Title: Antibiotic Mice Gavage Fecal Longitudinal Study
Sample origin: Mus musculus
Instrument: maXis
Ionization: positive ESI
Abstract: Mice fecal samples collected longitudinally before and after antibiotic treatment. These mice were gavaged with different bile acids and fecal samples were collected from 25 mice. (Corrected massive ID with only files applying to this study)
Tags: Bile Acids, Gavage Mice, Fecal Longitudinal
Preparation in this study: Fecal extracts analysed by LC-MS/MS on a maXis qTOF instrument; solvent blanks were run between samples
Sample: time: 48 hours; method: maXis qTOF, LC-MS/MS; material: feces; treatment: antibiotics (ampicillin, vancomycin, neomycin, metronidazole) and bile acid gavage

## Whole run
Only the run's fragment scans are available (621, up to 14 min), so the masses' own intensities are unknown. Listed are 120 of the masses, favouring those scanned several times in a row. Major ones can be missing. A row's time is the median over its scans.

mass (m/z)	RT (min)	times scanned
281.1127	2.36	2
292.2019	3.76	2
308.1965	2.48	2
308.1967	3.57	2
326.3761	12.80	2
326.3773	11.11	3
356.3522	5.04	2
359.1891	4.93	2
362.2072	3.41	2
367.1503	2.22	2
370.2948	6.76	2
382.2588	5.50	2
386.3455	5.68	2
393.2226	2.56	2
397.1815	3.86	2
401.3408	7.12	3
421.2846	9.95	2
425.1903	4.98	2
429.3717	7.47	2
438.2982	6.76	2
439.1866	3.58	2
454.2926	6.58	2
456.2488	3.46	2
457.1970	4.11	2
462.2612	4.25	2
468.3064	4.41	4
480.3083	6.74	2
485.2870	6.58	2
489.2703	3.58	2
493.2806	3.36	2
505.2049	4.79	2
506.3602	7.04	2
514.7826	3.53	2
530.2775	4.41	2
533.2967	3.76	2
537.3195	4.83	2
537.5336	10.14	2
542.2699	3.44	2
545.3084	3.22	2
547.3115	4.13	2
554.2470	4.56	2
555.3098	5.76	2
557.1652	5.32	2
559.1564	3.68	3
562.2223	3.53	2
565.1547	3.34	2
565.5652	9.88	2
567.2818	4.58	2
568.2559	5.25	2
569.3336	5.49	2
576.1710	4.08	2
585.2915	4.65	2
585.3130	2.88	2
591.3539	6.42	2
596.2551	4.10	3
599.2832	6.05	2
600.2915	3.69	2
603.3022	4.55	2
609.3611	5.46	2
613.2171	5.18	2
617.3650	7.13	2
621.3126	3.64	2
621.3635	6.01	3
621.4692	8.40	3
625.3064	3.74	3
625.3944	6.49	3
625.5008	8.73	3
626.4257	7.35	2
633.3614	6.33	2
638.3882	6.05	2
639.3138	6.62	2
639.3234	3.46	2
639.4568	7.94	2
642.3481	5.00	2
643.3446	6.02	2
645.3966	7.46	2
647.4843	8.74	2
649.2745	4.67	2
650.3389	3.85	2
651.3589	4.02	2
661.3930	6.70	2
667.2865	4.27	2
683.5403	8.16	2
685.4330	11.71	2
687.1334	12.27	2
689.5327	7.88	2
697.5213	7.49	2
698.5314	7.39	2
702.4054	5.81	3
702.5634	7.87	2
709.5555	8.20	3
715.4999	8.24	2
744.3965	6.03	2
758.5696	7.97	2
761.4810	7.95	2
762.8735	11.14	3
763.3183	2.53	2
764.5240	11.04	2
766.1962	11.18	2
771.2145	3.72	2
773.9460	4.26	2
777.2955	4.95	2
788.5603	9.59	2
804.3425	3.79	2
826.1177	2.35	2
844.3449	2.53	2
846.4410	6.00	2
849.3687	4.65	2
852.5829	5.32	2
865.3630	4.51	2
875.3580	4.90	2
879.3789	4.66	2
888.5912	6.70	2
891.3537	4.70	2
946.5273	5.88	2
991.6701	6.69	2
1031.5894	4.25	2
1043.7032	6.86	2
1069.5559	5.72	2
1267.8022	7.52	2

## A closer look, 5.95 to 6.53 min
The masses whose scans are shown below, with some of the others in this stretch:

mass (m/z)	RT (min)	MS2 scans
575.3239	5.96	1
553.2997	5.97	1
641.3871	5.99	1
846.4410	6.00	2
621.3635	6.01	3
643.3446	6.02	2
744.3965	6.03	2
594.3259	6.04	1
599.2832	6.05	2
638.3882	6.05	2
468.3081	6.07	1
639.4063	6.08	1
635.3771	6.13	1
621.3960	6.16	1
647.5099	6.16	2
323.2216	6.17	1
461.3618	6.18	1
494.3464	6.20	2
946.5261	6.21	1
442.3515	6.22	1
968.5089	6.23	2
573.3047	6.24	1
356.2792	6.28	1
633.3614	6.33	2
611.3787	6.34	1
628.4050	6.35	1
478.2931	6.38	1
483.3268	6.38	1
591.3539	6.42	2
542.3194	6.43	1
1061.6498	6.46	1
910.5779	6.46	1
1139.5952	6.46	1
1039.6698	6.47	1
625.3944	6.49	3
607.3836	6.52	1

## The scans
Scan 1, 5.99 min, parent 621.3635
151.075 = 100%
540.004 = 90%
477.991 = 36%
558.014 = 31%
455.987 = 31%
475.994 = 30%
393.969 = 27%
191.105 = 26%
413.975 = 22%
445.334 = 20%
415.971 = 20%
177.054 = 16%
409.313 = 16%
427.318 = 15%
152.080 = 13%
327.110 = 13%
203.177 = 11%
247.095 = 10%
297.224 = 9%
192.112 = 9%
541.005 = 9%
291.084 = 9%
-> The ion is C34H53O10+. This scan alone may not settle the call. Some main peaks are unassigned, so the spectrum may be mixed.

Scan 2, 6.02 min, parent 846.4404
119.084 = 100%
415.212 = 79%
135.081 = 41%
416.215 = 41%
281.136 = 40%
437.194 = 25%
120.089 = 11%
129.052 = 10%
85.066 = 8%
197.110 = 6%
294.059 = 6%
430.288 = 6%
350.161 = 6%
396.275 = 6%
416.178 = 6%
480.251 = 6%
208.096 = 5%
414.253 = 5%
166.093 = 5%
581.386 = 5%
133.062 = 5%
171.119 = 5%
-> Best ion formula, uncertain: C48H64NO12+. This ion alone may not settle the call.
Peak formulas, by exact mass:
  85.066 = C5H9O+
  135.081 = C9H11O+
  208.096 = C11H14NO3+
  350.161 = C18H24NO6+
  396.275 = C22H38NO5+
  415.212 = C24H31O6+
  416.178 = C15H30NO12+
  416.215 = C31H28O+•
  437.194 = C26H29O6+
  581.386 = C36H53O6+

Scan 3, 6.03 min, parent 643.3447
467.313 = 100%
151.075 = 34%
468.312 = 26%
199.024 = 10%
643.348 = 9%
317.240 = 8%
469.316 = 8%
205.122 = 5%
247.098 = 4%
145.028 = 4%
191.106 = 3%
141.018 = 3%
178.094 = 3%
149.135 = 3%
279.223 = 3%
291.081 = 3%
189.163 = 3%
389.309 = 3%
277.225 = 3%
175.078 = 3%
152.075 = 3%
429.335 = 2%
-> C34H52NaO10+; most likely C34H52O10 as [M+Na]+. No structure assigned.
Peak formulas, by exact mass:
  151.075 = C9H11O2+
  199.024 = C8H7O6+
  205.122 = C13H17O2+
  467.313 = C28H44NaO4+
  643.348 = C34H52NaO10+ (precursor)

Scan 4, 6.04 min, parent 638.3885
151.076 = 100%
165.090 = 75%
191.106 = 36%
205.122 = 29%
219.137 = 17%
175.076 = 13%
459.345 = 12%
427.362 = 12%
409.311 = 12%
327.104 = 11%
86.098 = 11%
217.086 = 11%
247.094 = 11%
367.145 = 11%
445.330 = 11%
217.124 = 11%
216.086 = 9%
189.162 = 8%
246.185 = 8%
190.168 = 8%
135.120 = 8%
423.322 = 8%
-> Appears at about the same time as scan 3, and the two masses fit one molecule, C34H52O10, as [M+Na]+ there and [M+NH4]+ here. The ion is then C34H56NO10+.
Peak formulas, by exact mass:
  151.076 = C9H11O2+
  165.090 = C10H13O2+
  175.076 = C11H11O2+
  191.106 = C12H15O2+
  205.122 = C13H17O2+
  216.086 = C9H14NO5+
  217.086 = C13H13O3+
  217.124 = C14H17O2+
  246.185 = C16H24NO+
  409.311 = C28H41O2+
  445.330 = C28H45O4+
  459.345 = C29H47O4+

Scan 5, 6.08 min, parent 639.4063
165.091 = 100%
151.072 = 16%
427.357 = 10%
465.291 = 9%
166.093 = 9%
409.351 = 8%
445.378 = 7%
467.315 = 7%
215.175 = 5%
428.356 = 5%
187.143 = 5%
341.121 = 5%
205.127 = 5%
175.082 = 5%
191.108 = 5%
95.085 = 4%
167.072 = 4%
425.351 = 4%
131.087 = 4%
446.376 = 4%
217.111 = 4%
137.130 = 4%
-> The ion is C35H59O10+. This scan alone may not settle the call.
Peak formulas, by exact mass:
  95.085 = C7H11+
  165.091 = C10H13O2+
  191.108 = C12H15O2+
  427.357 = C29H47O2+

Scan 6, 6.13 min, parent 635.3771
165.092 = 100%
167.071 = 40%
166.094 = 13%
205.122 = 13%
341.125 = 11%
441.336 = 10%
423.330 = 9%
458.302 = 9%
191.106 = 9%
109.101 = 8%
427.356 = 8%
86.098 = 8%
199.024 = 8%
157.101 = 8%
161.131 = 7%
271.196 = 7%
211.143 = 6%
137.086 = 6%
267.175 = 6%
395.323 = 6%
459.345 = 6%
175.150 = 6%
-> Best ion formula, uncertain: C35H55O10+.

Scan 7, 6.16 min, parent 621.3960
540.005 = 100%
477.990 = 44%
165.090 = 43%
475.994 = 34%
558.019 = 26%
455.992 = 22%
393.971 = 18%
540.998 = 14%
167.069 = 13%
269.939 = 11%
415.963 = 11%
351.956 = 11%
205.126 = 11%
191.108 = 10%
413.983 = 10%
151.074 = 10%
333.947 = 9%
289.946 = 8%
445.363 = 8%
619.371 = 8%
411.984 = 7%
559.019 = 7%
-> Best ion formula, uncertain: C35H57O9+. This scan alone may not settle the call. Some main peaks are unassigned, so the spectrum may be mixed.

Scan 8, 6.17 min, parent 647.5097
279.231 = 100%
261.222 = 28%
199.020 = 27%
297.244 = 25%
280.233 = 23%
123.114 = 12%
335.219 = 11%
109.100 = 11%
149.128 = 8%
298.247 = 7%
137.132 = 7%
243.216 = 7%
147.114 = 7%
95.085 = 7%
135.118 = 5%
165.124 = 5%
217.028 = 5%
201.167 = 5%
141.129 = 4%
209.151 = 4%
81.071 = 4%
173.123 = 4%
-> Best ion formula, uncertain: C36H71O9+. This scan alone may not settle the call.
Peak formulas, by exact mass:
  81.071 = C6H9+
  95.085 = C7H11+
  135.118 = C10H15+
  137.132 = C10H17+
  261.222 = C18H29O+
  279.231 = C18H31O2+
  297.244 = C18H33O3+
Possible structures for C36H70O9 [M+H]+ (probability):
  15% O=C(O)CCCCCCCC(O)C(O)CCCCCCCCOC(=O)CCCCCCCC(O)C(O)CCCCCCCCO
  85% something else

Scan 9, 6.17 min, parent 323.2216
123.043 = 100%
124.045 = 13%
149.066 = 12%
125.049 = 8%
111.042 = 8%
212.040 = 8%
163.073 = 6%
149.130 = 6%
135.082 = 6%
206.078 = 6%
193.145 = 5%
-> The ion is C19H31O4+.
Peak formulas, by exact mass:
  123.043 = C7H7O2+
Possible structures for C19H30O4 [M+H]+ (probability):
  11% 1-(3,5-dihydroxyphenyl)-12-hydroxytridecan-2-one, CC(O)CCCCCCCCCC(=O)Cc1cc(O)cc(O)c1
  89% something else

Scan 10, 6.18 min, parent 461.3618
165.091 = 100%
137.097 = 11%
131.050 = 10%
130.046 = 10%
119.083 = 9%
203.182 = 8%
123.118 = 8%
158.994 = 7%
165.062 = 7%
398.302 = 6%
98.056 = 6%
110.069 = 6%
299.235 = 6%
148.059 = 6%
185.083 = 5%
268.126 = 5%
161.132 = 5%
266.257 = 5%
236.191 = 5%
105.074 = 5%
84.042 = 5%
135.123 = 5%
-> The ion is C29H49O4+. Likely class: Prenol lipids.
Peak formulas, by exact mass:
  131.050 = C9H7O+
  137.097 = C9H13O+
  161.132 = C12H17+
  165.091 = C10H13O2+
Possible structures for C29H48O4 [M+H]+ (probability):
  19% 13'-carboxy-alpha-tocopherol, Cc1c(C)c2c(c(C)c1O)CCC(C)(CCCC(C)CCCC(C)CCCC(C)C(=O)O)O2
  81% something else

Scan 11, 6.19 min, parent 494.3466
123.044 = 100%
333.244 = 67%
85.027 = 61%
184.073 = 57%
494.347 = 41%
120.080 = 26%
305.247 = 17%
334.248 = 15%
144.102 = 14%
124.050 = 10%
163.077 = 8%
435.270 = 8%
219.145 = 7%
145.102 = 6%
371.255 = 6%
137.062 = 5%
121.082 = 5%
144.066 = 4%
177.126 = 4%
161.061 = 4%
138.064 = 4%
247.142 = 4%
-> CAR 21:4;O2, C28H47NO6, [M+H]+; acylcarnitine by its class-specific fragments.
Peak formulas, by exact mass:
  120.080 = C8H10N+
  123.044 = C7H7O2+
  144.066 = C6H10NO3+
  144.102 = C7H14NO2+
  305.247 = C20H33O2+
  333.244 = C21H33O3+
  494.347 = C28H48NO6+ (precursor)

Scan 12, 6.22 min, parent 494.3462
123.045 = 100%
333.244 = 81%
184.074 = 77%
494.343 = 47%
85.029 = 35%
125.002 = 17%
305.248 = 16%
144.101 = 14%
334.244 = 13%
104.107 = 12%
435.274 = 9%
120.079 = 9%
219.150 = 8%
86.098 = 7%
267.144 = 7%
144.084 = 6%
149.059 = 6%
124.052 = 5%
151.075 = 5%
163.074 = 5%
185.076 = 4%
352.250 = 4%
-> By mass alone: 123.045 C7H7O2+, 104.107 C5H14NO+, 85.029 C4H5O2+. No formula scored well. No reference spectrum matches.

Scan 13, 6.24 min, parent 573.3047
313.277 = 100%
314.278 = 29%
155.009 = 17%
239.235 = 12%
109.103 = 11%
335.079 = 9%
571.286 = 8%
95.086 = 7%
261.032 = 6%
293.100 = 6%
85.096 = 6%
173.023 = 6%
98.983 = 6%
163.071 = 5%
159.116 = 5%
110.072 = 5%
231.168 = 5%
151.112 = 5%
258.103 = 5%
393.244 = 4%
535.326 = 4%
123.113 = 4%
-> Best ion formula, uncertain: C25H50O12P+. This scan alone may not settle the call. Some main peaks are unassigned, so the spectrum may be mixed.

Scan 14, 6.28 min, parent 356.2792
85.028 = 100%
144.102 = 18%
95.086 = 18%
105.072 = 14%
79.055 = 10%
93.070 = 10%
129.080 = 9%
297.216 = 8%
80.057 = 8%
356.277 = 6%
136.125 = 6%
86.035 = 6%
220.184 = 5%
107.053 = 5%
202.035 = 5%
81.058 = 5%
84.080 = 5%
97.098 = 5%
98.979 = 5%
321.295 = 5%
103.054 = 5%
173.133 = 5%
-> The ion is C20H38NO4+. Likely class: Fatty Acyls.
Peak formulas, by exact mass:
  79.055 = C6H7+
  84.080 = C5H10N+
  85.028 = C4H5O2+
  93.070 = C7H9+
  95.086 = C7H11+
  103.054 = C8H7+
  144.102 = C7H14NO2+
  173.133 = C13H17+
  356.277 = C20H38NO4+ (precursor)

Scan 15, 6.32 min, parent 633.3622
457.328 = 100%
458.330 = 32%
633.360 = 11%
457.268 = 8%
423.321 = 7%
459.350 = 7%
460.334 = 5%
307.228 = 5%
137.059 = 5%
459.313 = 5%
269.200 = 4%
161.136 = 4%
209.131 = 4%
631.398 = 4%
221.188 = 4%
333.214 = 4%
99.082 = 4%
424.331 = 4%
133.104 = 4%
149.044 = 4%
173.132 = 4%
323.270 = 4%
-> C33H54NaO10+; most likely C33H54O10 as [M+Na]+. No structure assigned. This scan alone may not settle the call.
Peak formulas, by exact mass:
  137.059 = C8H9O2+
  209.131 = C16H17+
  221.188 = C13H26NaO+
  307.228 = C19H31O3+
  457.328 = C27H46NaO4+
  459.313 = C28H43O5+
  459.350 = C29H47O4+
  633.360 = C33H54NaO10+ (precursor)

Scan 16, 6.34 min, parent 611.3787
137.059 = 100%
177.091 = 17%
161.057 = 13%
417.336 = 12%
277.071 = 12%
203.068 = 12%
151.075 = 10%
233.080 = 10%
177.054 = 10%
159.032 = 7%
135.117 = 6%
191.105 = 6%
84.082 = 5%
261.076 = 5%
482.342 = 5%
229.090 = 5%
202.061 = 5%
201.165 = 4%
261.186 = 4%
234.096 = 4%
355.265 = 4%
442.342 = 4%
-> Elutes with scan 15, and the two masses fit one molecule, C33H54O10, as [M+Na]+ there and [M+H]+ here. That would make the ion C33H55O10+.

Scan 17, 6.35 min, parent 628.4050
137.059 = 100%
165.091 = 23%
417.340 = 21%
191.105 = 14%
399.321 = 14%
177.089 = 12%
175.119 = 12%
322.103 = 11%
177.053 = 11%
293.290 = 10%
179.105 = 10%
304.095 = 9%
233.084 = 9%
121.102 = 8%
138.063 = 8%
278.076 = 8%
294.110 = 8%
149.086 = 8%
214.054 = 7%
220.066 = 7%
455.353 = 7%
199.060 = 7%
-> Elutes with scan 15, and the two masses fit one molecule, C33H54O10, as [M+Na]+ there and [M+NH4]+ here. The ion is then C33H58NO10+.
Peak formulas, by exact mass:
  121.102 = C9H13+
  137.059 = C8H9O2+
  165.091 = C10H13O2+
  199.060 = C9H11O5+
  417.340 = C30H43N+•
  455.353 = C30H47O3+

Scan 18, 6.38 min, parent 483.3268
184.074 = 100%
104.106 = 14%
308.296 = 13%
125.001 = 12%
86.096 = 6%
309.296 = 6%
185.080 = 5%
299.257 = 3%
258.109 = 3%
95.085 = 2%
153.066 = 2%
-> By mass alone: 104.106 C5H14NO+, 86.096 C5H12N+. No formula scored well. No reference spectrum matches.

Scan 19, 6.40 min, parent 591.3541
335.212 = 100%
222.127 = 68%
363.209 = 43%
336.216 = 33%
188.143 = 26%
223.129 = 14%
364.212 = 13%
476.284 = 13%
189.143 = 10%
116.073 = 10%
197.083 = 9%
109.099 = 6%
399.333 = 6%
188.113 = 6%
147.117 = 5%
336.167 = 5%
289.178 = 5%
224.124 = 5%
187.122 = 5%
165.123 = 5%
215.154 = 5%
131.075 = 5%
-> Best ion formula, uncertain: C34H47N4O5+.
Peak formulas, by exact mass:
  147.117 = C11H15+
  165.123 = C6H17N2O3+
  188.143 = C13H18N+
  197.083 = C11H9N4+
  215.154 = C14H19N2+
  222.127 = C16H16N+
  224.124 = C7H18N3O5+
  335.212 = C22H27N2O+
  476.284 = C33H36N2O+•

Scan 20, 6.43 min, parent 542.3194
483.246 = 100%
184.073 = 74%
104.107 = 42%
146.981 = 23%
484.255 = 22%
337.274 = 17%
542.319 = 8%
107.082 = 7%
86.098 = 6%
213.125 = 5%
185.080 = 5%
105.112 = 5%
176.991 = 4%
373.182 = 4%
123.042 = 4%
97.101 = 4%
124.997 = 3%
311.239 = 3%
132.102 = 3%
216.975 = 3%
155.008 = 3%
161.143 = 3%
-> Probably LPC 18:2, C26H50NO7P, as [M+Na]+.
Peak formulas, by exact mass:
  104.107 = C5H14NO+
  185.080 = C9H13O4+
  337.274 = C21H37O3+
  483.246 = C23H41NaO7P+
  542.319 = C26H50NNaO7P+ (precursor)

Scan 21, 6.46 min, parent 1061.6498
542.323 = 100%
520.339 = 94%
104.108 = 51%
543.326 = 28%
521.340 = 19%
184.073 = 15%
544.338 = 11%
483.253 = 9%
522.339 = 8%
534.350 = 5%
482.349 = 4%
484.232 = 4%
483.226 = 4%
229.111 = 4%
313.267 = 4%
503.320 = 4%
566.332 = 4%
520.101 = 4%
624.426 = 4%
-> Comes out with scan 20, and together they fit one molecule, C26H50NO7P, as [M+Na]+ there and [2M+Na]+ here. So this ion is probably C52H100N2NaO14P2+.

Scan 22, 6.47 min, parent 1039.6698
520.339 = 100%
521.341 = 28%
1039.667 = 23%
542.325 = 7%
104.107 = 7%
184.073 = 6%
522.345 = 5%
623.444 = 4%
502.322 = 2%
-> Elutes with scan 20, and together they fit one molecule, C26H50NO7P, as [M+Na]+ there and [2M+H]+ here. That would make the ion C52H101N2O14P2+.

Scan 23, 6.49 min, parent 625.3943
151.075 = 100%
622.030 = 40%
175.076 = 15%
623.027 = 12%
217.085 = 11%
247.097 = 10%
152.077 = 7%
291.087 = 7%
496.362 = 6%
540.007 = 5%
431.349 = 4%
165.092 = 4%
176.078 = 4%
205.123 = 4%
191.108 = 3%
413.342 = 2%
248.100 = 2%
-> C34H57O10+; most likely C34H56O10 as [M+H]+. No structure assigned. Likely class: Prenol lipids.
Peak formulas, by exact mass:
  151.075 = C9H11O2+
  165.092 = C10H13O2+
  175.076 = C11H11O2+
  217.085 = C13H13O3+
  247.097 = C14H15O4+
  291.087 = C15H15O6+

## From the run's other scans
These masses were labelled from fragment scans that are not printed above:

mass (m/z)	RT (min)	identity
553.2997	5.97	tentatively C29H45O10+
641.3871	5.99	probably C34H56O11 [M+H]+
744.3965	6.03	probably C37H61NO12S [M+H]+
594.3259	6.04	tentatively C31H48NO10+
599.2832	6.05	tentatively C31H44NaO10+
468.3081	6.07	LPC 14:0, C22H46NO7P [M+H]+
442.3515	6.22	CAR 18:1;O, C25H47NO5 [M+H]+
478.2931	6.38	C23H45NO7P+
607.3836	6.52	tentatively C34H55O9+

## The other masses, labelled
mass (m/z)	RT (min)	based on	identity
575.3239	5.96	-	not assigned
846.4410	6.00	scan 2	tentatively C48H64NO12+
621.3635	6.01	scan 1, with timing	probably [M+H]+ of the molecule that gives 643.3446 (C34H52O10)
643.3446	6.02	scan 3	probably C34H52O10 [M+Na]+
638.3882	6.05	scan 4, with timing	probably [M+NH4]+ of the molecule that gives 643.3446 (C34H52O10)
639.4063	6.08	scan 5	probably C35H59O10+
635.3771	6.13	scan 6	tentatively C35H55O10+
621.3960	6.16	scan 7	tentatively C35H57O9+ (the spectrum may be mixed)
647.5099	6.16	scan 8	tentatively C36H71O9+
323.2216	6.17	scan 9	C19H31O4+
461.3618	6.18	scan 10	C29H49O4+
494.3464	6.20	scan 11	CAR 21:4;O2, C28H47NO6 [M+H]+
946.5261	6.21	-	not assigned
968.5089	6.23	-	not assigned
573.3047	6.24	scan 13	tentatively C25H50O12P+ (the spectrum may be mixed)
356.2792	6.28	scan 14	C20H38NO4+
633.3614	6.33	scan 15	probably C33H54O10 [M+Na]+
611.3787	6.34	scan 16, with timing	probably [M+H]+ of the molecule that gives 633.3614 (C33H54O10)
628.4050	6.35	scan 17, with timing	probably [M+NH4]+ of the molecule that gives 633.3614 (C33H54O10)
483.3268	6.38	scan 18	not assigned
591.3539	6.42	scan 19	tentatively C34H47N4O5+
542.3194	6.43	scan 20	likely LPC 18:2, C26H50NO7P [M+Na]+
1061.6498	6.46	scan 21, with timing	probably [2M+Na]+ of the molecule that gives 542.3194 (likely LPC 18:2)
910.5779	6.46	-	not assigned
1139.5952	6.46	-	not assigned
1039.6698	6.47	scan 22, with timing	probably [2M+H]+ of the molecule that gives 542.3194 (likely LPC 18:2)
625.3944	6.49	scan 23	probably C34H56O10 [M+H]+

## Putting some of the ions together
- At 6.02 min, 3 masses probably come from one molecule, C34H52O10: 643.3446 [M+Na]+, 621.3635 [M+H]+ and 638.3882 [M+NH4]+.
- At 6.33 min, 3 masses probably come from one molecule, C33H54O10: 633.3614 [M+Na]+, 611.3787 [M+H]+ and 628.4050 [M+NH4]+.
- At 6.43 min, 3 masses probably come from one molecule, likely LPC 18:2 (C26H50NO7P): 542.3194 [M+Na]+, 1039.6698 [2M+H]+ and 1061.6498 [2M+Na]+.